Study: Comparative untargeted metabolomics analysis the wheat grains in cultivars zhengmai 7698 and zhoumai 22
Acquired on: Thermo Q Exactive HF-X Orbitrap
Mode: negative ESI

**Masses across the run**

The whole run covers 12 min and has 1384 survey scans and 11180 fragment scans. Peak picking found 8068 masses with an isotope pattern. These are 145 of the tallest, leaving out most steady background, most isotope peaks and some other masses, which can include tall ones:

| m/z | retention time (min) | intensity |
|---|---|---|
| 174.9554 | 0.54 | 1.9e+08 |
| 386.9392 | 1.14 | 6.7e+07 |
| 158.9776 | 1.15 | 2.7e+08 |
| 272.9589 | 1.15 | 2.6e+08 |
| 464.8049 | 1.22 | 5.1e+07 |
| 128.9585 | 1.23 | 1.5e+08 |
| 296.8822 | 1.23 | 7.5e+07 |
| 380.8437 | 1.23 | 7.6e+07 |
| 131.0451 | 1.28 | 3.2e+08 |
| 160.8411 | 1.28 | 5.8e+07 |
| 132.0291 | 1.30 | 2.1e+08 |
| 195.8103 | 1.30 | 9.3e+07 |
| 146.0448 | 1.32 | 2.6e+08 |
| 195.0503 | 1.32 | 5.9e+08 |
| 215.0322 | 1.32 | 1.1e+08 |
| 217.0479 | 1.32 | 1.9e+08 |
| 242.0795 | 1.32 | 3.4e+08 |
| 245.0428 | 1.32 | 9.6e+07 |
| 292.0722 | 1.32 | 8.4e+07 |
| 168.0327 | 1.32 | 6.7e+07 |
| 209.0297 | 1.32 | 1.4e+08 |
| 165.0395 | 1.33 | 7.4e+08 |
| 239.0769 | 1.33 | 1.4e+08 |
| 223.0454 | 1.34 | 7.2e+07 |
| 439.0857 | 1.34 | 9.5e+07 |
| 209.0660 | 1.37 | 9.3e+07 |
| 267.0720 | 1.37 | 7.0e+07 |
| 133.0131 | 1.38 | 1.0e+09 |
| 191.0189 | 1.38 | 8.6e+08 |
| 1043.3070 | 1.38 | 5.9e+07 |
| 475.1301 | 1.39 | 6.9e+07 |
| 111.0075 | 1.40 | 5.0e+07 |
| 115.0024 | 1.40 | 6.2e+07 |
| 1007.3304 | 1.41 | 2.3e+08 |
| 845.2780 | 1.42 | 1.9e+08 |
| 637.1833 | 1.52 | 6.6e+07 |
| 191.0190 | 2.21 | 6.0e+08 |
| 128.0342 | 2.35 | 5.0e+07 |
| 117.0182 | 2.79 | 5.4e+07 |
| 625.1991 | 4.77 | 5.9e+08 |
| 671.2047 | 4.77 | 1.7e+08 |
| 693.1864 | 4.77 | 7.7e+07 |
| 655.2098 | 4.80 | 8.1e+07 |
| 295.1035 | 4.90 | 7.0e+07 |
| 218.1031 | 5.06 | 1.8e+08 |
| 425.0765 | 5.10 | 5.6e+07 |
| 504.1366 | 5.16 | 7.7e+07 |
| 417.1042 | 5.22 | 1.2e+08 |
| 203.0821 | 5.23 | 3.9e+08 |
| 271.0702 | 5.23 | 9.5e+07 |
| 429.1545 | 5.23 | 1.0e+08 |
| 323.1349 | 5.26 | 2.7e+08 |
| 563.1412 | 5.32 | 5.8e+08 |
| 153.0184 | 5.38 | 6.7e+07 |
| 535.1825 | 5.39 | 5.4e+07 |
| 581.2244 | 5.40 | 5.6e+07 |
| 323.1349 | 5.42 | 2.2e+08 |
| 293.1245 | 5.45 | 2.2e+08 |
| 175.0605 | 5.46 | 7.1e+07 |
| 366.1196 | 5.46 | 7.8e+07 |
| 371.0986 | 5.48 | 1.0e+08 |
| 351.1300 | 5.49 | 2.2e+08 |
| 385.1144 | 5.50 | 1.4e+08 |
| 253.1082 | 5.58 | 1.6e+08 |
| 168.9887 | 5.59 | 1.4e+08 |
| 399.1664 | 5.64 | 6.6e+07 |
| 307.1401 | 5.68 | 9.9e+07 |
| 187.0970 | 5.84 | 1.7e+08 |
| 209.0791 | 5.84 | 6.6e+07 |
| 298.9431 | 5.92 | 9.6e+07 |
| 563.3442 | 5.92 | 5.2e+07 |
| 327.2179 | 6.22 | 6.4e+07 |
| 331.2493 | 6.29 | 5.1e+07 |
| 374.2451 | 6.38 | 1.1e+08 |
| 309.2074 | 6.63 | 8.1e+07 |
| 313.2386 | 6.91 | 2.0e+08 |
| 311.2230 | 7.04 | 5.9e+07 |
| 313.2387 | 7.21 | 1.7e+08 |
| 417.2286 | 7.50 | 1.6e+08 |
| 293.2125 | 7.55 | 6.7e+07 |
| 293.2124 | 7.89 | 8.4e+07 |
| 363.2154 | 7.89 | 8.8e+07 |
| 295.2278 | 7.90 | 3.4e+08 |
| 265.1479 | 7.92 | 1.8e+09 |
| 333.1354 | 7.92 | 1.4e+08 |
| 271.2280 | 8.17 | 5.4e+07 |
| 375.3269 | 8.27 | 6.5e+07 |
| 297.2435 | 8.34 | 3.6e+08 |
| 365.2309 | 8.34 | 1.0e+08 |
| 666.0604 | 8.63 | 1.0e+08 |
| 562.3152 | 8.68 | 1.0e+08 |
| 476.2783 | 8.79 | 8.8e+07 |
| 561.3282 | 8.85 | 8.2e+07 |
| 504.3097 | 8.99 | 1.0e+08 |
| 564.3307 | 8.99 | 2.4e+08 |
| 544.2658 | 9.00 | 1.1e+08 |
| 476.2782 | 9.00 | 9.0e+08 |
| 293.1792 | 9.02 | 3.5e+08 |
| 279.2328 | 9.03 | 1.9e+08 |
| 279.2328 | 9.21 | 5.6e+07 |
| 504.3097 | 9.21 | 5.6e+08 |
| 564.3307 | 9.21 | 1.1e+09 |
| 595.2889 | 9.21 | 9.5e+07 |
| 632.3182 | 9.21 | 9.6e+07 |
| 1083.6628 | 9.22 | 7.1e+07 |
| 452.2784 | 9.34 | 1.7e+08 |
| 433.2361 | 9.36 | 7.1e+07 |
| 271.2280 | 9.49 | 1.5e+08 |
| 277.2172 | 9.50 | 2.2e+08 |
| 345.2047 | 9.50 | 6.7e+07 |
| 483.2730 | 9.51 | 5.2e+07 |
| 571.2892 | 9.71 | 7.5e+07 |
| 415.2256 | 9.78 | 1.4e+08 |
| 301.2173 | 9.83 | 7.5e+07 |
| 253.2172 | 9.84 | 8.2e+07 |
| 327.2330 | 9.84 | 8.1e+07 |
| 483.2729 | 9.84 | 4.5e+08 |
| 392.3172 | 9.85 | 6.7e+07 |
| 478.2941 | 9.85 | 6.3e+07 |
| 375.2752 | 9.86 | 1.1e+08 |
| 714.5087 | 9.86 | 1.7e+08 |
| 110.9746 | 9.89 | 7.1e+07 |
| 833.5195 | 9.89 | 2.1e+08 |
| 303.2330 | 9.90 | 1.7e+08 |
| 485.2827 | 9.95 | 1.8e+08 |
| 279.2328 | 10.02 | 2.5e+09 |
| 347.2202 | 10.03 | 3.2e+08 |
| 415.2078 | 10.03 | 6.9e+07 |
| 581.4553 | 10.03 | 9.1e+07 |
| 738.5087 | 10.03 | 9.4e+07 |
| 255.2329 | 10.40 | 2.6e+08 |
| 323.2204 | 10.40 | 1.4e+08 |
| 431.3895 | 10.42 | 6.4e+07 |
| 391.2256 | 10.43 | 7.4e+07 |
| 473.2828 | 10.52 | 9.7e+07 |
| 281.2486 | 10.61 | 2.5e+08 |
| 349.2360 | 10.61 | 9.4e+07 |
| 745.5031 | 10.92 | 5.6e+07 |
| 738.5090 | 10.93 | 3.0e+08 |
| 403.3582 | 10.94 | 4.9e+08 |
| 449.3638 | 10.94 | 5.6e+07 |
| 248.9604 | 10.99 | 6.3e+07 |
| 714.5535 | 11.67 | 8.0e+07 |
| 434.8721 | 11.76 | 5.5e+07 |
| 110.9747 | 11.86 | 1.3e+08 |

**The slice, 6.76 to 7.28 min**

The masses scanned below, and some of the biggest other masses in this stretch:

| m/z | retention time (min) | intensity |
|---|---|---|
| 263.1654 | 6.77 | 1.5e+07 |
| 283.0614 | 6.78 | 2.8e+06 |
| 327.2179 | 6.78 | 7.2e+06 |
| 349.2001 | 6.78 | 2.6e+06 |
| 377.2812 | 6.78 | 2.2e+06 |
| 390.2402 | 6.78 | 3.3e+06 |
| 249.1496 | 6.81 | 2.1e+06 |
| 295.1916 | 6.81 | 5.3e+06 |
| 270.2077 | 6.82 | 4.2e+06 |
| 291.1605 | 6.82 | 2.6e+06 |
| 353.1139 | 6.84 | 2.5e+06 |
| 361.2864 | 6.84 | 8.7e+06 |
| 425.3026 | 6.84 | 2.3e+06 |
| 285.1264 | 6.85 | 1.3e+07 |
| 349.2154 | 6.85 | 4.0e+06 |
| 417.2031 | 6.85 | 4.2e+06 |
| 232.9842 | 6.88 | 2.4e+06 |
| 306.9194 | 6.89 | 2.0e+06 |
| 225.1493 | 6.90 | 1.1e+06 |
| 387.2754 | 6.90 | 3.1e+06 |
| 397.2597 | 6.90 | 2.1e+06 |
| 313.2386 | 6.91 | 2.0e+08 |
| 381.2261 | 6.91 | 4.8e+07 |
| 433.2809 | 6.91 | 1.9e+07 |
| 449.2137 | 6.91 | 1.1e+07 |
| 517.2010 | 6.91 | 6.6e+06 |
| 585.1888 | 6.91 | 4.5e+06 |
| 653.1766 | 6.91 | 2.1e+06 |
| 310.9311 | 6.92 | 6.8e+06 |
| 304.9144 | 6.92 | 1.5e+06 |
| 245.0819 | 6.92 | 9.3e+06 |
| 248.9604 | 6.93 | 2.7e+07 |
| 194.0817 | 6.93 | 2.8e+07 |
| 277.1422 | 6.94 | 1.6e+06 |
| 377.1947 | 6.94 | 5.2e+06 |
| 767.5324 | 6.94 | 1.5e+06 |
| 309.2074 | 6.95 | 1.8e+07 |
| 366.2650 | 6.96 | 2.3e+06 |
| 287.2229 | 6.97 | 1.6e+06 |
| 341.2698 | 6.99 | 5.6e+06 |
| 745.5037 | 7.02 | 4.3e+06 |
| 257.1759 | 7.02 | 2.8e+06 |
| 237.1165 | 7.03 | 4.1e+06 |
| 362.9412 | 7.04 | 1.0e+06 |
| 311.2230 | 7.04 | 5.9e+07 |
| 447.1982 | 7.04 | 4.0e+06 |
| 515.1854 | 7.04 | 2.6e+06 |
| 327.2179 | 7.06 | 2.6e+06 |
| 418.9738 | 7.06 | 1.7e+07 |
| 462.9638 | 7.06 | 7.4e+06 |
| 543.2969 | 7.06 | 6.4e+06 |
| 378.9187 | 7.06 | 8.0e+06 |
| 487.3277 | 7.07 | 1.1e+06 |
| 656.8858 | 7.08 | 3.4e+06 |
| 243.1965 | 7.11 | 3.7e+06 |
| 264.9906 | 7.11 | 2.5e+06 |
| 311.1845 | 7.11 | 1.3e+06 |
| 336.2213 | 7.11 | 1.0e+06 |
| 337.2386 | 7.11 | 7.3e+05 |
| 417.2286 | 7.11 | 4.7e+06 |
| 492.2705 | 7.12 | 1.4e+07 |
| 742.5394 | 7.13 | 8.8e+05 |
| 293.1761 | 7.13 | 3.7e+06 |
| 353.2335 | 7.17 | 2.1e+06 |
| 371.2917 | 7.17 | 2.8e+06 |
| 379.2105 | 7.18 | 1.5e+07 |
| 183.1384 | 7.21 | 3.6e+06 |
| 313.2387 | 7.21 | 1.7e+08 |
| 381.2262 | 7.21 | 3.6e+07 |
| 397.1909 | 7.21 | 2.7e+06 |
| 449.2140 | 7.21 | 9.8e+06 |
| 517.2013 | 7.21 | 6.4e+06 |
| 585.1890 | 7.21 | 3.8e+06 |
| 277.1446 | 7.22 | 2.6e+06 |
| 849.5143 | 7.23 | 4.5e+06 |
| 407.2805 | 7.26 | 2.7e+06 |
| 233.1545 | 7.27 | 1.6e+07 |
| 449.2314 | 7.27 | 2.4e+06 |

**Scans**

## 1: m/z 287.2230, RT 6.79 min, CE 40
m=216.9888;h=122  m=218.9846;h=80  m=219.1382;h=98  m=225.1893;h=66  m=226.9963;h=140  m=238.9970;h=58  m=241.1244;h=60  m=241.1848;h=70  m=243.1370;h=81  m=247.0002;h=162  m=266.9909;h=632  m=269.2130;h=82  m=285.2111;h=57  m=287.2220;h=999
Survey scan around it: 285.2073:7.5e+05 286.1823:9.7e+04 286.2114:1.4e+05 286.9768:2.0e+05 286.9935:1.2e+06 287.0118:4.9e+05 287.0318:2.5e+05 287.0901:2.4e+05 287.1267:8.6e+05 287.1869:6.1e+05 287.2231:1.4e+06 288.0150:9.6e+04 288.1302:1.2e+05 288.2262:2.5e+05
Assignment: Tentative composition C16H31O4-. The spectrum may be mixed.

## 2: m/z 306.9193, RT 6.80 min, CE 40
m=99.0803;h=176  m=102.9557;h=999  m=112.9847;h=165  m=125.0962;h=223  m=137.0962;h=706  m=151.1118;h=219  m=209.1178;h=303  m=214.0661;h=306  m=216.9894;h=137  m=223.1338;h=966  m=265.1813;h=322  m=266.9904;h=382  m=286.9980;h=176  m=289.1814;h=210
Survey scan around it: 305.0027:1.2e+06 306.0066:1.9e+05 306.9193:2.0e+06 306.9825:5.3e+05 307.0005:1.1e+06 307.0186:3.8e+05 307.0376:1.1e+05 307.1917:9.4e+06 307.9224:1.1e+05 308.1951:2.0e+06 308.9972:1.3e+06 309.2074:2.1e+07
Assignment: Reads as inorganic or metal-containing ion. This scan alone may not settle the call. The spectrum may be mixed.

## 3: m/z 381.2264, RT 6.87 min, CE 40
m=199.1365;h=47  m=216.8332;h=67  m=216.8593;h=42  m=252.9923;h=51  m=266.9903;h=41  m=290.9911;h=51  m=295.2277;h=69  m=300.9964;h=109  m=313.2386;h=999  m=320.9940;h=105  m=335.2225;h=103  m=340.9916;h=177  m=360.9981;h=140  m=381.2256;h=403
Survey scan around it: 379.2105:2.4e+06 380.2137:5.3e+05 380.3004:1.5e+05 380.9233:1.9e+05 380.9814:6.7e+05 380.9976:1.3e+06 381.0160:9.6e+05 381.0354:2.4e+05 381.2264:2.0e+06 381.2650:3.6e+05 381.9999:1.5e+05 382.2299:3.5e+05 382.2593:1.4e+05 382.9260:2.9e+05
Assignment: Ion formula C19H34NaO6-; adduct and structure open. Another ion of the same compound would help confirm this. The spectrum may be mixed.

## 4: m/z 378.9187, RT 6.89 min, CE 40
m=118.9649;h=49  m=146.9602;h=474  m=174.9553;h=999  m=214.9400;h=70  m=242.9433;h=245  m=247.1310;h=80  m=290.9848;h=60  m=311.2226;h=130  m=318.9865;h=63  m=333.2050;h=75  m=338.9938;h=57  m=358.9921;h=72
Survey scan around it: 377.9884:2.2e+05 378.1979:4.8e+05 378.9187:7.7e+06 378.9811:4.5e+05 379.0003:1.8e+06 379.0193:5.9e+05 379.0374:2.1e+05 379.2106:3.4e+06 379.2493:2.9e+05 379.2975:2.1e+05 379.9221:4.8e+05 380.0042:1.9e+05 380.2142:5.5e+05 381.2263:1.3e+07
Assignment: Reads as inorganic or metal-containing ion.

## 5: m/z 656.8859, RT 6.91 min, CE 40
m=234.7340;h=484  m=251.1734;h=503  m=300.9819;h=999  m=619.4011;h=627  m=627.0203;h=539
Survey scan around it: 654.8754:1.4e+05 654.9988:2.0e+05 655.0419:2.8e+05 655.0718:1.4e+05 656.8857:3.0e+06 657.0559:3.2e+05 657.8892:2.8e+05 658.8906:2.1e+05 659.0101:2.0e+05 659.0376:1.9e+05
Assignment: Reads as inorganic or metal-containing ion. This scan alone may not settle the call.

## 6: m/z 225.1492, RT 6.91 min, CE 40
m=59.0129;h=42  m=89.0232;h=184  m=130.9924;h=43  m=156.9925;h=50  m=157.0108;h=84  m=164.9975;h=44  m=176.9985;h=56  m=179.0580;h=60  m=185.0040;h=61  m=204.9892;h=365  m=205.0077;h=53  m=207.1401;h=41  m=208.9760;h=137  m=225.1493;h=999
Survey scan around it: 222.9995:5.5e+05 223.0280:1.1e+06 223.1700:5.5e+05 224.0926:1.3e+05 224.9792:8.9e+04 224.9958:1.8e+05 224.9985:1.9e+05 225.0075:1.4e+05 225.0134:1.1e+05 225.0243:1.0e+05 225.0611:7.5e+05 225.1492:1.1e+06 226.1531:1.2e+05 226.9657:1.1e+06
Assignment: Unassigned. The spectrum may be mixed.

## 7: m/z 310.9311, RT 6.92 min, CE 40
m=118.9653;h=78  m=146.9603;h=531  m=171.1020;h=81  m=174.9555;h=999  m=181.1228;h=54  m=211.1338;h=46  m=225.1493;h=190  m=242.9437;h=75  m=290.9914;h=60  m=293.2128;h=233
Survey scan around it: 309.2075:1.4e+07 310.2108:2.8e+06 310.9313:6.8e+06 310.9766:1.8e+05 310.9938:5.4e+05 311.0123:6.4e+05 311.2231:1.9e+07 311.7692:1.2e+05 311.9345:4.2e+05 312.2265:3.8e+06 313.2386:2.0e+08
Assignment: Reads as inorganic or metal-containing ion. This scan alone may not settle the call. The spectrum may be mixed.

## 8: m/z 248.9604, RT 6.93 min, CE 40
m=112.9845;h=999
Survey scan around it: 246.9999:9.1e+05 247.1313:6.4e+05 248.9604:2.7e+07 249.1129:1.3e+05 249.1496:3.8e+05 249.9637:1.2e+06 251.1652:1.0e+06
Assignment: Likely salt cluster ion: C4O4F6Na-.

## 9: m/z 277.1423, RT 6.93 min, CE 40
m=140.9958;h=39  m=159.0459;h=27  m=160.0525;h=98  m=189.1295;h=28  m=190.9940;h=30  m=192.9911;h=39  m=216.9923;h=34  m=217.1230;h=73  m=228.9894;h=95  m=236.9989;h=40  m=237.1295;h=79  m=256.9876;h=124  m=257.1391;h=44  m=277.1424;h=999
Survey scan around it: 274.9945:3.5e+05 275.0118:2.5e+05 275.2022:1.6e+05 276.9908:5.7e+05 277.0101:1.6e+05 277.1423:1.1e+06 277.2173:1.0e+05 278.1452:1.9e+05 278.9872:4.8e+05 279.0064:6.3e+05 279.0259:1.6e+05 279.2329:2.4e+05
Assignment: Tentative composition C16H21O4-.

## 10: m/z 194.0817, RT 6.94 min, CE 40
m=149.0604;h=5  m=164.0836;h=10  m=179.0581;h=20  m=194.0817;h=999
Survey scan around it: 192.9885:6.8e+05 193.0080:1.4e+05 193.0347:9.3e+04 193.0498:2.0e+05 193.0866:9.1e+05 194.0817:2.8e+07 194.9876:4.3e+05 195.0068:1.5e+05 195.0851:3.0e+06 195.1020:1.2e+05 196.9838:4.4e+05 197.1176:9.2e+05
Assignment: C10H12NO3-; most likely C10H13NO3 as [M-H]-. No structure assigned.
Possible structures for C10H13NO3 [M-H]- (probability): 2-tert-butyl-4-nitrophenol, CC(C)(C)c1cc([N+](=O)[O-])ccc1O (15%); other (85%)
Fragment ions: 194.0817 precursor; 179.0581 C9H9NO3-•; 149.0604 C9H9O2-

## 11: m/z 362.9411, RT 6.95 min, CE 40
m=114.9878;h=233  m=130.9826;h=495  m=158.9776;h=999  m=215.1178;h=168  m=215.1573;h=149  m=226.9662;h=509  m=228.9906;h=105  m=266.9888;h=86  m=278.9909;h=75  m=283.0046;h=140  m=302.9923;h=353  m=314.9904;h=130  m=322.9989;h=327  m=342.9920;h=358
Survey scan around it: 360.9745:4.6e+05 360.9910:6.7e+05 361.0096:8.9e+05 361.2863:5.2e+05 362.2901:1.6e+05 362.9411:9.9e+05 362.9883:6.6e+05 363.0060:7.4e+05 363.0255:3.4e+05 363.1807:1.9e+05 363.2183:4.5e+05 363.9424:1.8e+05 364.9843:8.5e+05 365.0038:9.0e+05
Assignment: Reads as inorganic or metal-containing ion. The spectrum may be mixed.

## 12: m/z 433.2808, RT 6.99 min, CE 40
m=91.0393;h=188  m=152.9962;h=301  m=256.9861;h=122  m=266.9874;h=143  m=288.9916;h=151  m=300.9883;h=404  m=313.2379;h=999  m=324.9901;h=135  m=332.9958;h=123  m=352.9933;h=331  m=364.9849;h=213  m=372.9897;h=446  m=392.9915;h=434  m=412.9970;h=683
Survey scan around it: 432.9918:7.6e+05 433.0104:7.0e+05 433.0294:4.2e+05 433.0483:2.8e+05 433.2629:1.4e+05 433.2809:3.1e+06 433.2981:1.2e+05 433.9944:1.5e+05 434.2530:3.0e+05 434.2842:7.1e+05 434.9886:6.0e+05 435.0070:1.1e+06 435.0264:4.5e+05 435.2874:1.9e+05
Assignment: Tentative composition C22H41O8-. Some main peaks are unassigned, so the spectrum may be mixed.

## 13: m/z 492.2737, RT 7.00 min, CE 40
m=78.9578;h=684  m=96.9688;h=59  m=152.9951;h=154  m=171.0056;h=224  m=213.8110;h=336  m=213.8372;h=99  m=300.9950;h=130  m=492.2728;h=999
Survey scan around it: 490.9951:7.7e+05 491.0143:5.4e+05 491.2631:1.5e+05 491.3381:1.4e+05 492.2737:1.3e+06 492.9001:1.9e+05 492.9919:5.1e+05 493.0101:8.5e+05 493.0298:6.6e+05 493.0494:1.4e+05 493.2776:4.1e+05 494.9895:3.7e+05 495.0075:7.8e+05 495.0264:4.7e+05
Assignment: C23H43NO8P-; most likely C23H44NO8P as [M-H]-. No structure assigned. Likely class: Glycerophospholipids.
Fragment ions: 492.2728 precursor; 171.0056 C3H8O6P-; 152.9951 C3H6O5P-; 96.9688 H2O4P-; 78.9578 O3P-

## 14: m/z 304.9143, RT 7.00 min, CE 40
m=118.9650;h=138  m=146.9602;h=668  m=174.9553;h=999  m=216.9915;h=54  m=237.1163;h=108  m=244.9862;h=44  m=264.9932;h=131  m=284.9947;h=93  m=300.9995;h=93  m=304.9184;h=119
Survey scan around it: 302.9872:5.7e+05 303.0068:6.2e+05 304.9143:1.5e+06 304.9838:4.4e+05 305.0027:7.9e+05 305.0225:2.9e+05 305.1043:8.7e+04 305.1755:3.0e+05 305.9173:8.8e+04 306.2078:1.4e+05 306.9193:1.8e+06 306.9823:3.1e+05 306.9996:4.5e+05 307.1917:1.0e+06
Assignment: Reads as inorganic or metal-containing ion. The spectrum may be mixed.

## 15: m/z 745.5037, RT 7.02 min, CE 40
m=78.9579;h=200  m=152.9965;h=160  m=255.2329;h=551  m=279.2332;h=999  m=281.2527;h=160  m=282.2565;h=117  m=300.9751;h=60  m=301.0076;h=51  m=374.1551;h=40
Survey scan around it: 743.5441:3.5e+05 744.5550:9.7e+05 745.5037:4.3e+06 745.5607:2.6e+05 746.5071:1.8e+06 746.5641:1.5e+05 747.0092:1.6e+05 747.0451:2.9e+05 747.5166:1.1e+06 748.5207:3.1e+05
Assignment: Ion formula C40H74O10P-; adduct and structure open. This scan alone may not settle the call.

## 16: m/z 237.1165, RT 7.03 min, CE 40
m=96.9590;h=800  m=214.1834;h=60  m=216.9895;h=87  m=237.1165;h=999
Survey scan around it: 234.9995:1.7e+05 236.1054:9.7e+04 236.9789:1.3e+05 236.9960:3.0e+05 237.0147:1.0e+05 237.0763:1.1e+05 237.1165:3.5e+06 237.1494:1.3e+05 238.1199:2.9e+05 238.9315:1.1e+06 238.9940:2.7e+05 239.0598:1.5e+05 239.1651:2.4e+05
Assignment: C10H21O4S-; most likely C10H22O4S as [M-H]-. No structure assigned. Likely class: Organic sulfuric acids and derivatives.
Possible structures for C10H22O4S [M-H]- (probability): decyl hydrogen sulfate, CCCCCCCCCCOS(=O)(=O)O (24%); decan-2-yl hydrogen sulfate, CCCCCCCCC(C)OS(=O)(=O)O (3%); other (73%)
Fragment ions: 237.1165 precursor; 96.9590 HO4S-

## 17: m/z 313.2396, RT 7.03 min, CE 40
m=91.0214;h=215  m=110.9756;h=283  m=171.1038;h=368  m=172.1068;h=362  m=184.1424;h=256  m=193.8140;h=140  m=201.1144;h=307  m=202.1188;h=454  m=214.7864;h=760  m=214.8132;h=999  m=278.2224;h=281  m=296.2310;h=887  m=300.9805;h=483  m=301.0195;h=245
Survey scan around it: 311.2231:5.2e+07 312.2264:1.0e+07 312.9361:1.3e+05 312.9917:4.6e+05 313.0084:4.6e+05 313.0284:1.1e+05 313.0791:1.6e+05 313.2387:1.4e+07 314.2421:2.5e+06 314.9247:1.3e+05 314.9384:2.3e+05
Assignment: Ion formula C18H33O4-; adduct and structure open. This scan alone may not settle the call. Some main peaks are unassigned, so the spectrum may be mixed.

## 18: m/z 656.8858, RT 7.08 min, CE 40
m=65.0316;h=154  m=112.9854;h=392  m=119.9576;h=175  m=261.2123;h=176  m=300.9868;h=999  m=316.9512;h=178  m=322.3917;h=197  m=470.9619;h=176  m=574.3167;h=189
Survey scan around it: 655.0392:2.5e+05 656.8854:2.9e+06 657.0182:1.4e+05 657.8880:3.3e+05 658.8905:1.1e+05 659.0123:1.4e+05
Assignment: Reads as inorganic or metal-containing ion. This scan alone may not settle the call.

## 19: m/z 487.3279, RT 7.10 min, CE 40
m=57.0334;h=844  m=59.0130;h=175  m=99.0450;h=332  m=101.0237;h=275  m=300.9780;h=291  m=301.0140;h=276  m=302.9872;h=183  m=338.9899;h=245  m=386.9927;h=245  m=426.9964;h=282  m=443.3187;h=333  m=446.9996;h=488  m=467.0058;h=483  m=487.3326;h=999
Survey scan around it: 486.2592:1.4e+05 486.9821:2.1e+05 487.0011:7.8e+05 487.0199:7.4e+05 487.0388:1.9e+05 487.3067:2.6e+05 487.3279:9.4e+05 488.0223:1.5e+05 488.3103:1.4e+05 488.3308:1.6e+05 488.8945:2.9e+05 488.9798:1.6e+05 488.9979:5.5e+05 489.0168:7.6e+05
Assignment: Not annotated. The spectrum may be mixed.

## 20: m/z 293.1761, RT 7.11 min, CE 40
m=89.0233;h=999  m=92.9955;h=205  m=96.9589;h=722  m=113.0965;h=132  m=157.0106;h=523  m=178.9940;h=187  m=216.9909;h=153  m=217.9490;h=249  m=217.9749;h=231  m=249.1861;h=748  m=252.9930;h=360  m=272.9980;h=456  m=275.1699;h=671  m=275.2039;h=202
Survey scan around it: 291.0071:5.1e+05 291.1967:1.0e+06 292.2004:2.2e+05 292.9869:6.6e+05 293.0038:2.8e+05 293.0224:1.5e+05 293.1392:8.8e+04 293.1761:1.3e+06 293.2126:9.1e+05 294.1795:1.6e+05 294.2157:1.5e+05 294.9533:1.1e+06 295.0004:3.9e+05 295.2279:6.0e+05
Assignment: Unassigned. The spectrum may be mixed.

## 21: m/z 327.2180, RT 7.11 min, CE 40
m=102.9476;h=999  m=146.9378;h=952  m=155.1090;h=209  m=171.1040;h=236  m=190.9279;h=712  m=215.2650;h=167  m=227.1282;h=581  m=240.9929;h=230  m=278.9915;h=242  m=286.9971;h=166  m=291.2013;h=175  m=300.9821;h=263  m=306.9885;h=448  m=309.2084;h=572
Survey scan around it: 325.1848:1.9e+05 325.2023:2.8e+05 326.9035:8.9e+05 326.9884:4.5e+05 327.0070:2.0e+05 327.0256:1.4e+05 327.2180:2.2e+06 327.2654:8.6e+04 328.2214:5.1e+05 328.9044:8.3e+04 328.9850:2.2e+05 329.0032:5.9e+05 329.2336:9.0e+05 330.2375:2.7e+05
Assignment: Unknown.

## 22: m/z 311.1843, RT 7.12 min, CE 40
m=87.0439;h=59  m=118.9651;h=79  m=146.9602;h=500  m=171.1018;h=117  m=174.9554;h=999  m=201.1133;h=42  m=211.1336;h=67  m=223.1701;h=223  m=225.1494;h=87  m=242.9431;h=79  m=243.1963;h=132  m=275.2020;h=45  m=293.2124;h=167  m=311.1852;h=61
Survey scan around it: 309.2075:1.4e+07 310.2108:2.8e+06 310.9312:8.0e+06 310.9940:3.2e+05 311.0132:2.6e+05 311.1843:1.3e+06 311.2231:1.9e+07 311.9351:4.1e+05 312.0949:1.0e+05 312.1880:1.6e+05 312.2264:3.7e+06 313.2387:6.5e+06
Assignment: Not annotated. The spectrum may be mixed.

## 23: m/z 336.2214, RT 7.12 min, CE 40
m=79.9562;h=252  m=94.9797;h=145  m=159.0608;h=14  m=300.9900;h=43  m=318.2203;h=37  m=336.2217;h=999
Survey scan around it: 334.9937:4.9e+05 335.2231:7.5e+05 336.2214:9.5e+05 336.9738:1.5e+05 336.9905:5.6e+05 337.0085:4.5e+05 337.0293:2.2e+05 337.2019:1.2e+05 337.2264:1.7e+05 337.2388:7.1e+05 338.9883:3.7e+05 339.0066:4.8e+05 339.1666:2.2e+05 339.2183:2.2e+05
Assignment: Formula candidates: C16H34NO4S-, score 0.43.

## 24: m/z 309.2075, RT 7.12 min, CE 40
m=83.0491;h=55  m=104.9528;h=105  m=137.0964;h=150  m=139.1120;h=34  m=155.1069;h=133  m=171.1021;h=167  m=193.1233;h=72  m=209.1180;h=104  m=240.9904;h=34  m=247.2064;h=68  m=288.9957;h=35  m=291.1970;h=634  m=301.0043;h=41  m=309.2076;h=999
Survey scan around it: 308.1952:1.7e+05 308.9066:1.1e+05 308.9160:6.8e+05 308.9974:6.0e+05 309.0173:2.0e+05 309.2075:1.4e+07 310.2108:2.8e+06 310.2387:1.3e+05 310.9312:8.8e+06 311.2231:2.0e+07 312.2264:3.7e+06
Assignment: Unknown.

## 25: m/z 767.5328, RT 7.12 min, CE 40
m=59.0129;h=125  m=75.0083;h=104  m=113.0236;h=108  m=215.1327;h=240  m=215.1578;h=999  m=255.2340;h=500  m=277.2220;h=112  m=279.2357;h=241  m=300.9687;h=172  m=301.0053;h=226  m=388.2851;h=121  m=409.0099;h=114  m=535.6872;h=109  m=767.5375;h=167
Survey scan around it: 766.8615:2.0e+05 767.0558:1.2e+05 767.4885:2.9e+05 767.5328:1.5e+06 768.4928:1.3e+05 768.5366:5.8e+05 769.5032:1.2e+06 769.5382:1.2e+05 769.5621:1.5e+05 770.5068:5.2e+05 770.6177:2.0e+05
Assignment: Unassigned.

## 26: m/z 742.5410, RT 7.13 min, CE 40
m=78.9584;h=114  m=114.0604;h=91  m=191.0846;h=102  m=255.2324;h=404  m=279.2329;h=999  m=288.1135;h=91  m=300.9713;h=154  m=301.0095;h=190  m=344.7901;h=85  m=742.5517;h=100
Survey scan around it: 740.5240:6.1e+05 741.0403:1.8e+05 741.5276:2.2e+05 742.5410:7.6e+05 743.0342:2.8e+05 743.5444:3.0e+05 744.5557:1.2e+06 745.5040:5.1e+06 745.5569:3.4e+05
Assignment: Tentative composition C41H77NO8P-.

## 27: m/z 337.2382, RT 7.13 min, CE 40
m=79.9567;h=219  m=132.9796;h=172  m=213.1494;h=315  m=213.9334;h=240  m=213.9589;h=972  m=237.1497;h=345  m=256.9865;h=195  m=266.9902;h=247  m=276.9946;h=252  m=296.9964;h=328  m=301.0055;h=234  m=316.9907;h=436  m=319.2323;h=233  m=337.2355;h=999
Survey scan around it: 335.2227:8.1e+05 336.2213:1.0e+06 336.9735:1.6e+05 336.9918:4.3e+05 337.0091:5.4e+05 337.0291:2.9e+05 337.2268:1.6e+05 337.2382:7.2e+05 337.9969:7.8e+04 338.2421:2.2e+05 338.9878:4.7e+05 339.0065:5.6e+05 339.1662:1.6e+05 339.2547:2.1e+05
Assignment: Tentative composition C20H33O4-. Some main peaks are unassigned, so the spectrum may be mixed. The spectrum may be mixed.

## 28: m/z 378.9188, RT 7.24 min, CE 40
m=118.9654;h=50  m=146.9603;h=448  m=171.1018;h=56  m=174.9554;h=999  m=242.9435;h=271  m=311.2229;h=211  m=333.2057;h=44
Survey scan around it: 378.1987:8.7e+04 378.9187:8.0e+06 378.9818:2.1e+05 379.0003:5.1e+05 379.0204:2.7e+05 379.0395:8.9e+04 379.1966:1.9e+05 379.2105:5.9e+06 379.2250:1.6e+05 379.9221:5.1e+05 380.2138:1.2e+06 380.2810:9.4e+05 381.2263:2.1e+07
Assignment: Reads as inorganic or metal-containing ion.

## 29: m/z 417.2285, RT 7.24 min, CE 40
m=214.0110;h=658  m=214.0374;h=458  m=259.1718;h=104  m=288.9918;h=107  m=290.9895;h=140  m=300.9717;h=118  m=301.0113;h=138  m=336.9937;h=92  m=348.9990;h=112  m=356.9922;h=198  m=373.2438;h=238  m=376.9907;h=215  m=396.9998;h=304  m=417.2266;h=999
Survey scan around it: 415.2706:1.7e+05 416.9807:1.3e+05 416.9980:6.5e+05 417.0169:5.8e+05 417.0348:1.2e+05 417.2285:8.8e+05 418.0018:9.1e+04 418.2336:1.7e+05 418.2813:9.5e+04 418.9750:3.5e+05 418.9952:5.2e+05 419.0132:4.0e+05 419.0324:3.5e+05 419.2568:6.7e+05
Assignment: Ion formula C24H33O6-; adduct and structure open. This scan alone may not settle the call. Some main peaks are unassigned, so the spectrum may be mixed. The spectrum may be mixed.

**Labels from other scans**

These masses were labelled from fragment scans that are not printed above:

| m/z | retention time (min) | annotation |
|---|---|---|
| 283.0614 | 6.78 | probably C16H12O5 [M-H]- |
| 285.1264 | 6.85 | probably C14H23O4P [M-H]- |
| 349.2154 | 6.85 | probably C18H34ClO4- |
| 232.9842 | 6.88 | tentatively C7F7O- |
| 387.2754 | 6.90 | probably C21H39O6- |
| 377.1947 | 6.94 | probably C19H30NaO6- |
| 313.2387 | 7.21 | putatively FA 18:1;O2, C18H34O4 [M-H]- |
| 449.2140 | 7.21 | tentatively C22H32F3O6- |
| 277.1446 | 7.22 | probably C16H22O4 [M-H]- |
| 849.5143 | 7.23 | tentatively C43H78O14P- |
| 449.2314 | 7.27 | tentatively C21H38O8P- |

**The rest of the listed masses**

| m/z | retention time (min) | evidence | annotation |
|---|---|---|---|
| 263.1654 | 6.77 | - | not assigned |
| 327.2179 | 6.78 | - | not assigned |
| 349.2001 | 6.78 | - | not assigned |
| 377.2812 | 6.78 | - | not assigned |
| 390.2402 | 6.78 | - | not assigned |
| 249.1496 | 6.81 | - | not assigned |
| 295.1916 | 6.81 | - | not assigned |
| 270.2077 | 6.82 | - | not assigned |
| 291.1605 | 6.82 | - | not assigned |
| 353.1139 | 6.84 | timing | probably [M-H+HCOONa]- of the molecule that gives 285.1264 (C14H23O4P) |
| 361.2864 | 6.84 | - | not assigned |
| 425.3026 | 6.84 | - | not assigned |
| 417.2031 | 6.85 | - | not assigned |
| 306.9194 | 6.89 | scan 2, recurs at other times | probably an inorganic or metal-containing ion (perhaps background, or a peak's tail) |
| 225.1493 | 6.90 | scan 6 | not assigned |
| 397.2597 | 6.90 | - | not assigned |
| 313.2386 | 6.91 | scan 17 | probably C18H33O4- (the spectrum may be mixed) |
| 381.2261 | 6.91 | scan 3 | probably C19H34NaO6- (the spectrum may be mixed) |
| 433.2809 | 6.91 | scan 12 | tentatively C22H41O8- (the spectrum may be mixed) |
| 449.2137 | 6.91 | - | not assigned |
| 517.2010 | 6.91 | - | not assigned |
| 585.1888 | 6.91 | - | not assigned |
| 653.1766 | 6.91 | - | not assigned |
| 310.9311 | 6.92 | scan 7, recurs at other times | probably an inorganic or metal-containing ion (perhaps background, or a peak's tail) |
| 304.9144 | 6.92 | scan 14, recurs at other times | probably an inorganic or metal-containing ion (perhaps background, or a peak's tail) |
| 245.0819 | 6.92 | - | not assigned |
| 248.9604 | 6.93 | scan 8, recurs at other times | probably a salt cluster ion (perhaps background, or a peak's tail) |
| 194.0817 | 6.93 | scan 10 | probably C10H13NO3 [M-H]- |
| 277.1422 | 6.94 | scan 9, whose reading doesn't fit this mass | not assigned |
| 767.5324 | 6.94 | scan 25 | not assigned |
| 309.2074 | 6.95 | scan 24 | not assigned |
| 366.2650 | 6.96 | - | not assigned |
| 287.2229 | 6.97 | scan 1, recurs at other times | tentatively C16H31O4- (the spectrum may be mixed) (perhaps background, or a peak's tail) |
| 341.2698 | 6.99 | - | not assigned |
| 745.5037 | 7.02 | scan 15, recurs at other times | probably C40H74O10P- (perhaps background, or a peak's tail) |
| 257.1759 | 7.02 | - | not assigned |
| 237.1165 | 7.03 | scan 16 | probably C10H22O4S [M-H]- |
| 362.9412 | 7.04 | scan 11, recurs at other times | probably an inorganic or metal-containing ion (perhaps background, or a peak's tail) |
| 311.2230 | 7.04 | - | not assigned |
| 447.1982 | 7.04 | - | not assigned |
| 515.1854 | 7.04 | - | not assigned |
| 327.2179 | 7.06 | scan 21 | not assigned |
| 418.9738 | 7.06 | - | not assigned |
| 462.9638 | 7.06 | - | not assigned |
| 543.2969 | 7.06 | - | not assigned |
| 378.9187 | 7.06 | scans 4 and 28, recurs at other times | probably an inorganic or metal-containing ion (perhaps background, or a peak's tail) |
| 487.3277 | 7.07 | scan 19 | not assigned |
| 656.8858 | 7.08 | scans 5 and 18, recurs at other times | probably an inorganic or metal-containing ion (perhaps background, or a peak's tail) |
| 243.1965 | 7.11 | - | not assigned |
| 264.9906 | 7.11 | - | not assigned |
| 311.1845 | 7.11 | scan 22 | not assigned |
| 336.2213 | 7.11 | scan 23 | not assigned |
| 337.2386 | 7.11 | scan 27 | tentatively C20H33O4- (the spectrum may be mixed) |
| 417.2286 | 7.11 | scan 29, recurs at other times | probably C24H33O6- (the spectrum may be mixed) (perhaps background, or a peak's tail) |
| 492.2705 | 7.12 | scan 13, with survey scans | probably an isotope peak of 491.2669, and not the ion that its scan alone suggests |
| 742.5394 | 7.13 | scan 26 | tentatively C41H77NO8P- |
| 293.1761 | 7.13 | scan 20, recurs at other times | not assigned (perhaps background, or a peak's tail) |
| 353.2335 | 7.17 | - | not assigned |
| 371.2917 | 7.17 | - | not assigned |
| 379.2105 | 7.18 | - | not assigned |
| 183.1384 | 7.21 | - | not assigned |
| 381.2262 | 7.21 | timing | probably [M-H+HCOONa]- of the molecule that gives 313.2387 (putatively FA 18:1;O2) |
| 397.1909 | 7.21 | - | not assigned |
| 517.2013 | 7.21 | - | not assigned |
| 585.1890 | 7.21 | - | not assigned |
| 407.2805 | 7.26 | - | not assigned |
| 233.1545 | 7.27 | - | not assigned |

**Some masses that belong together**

- At 6.85 min, 2 masses probably come from one molecule, C14H23O4P: 285.1264 [M-H]- and 353.1139 [M-H+HCOONa]-.
- At 7.21 min, 2 masses probably come from one molecule, putatively FA 18:1;O2 (C18H34O4): 313.2387 [M-H]- and 381.2262 [M-H+HCOONa]-.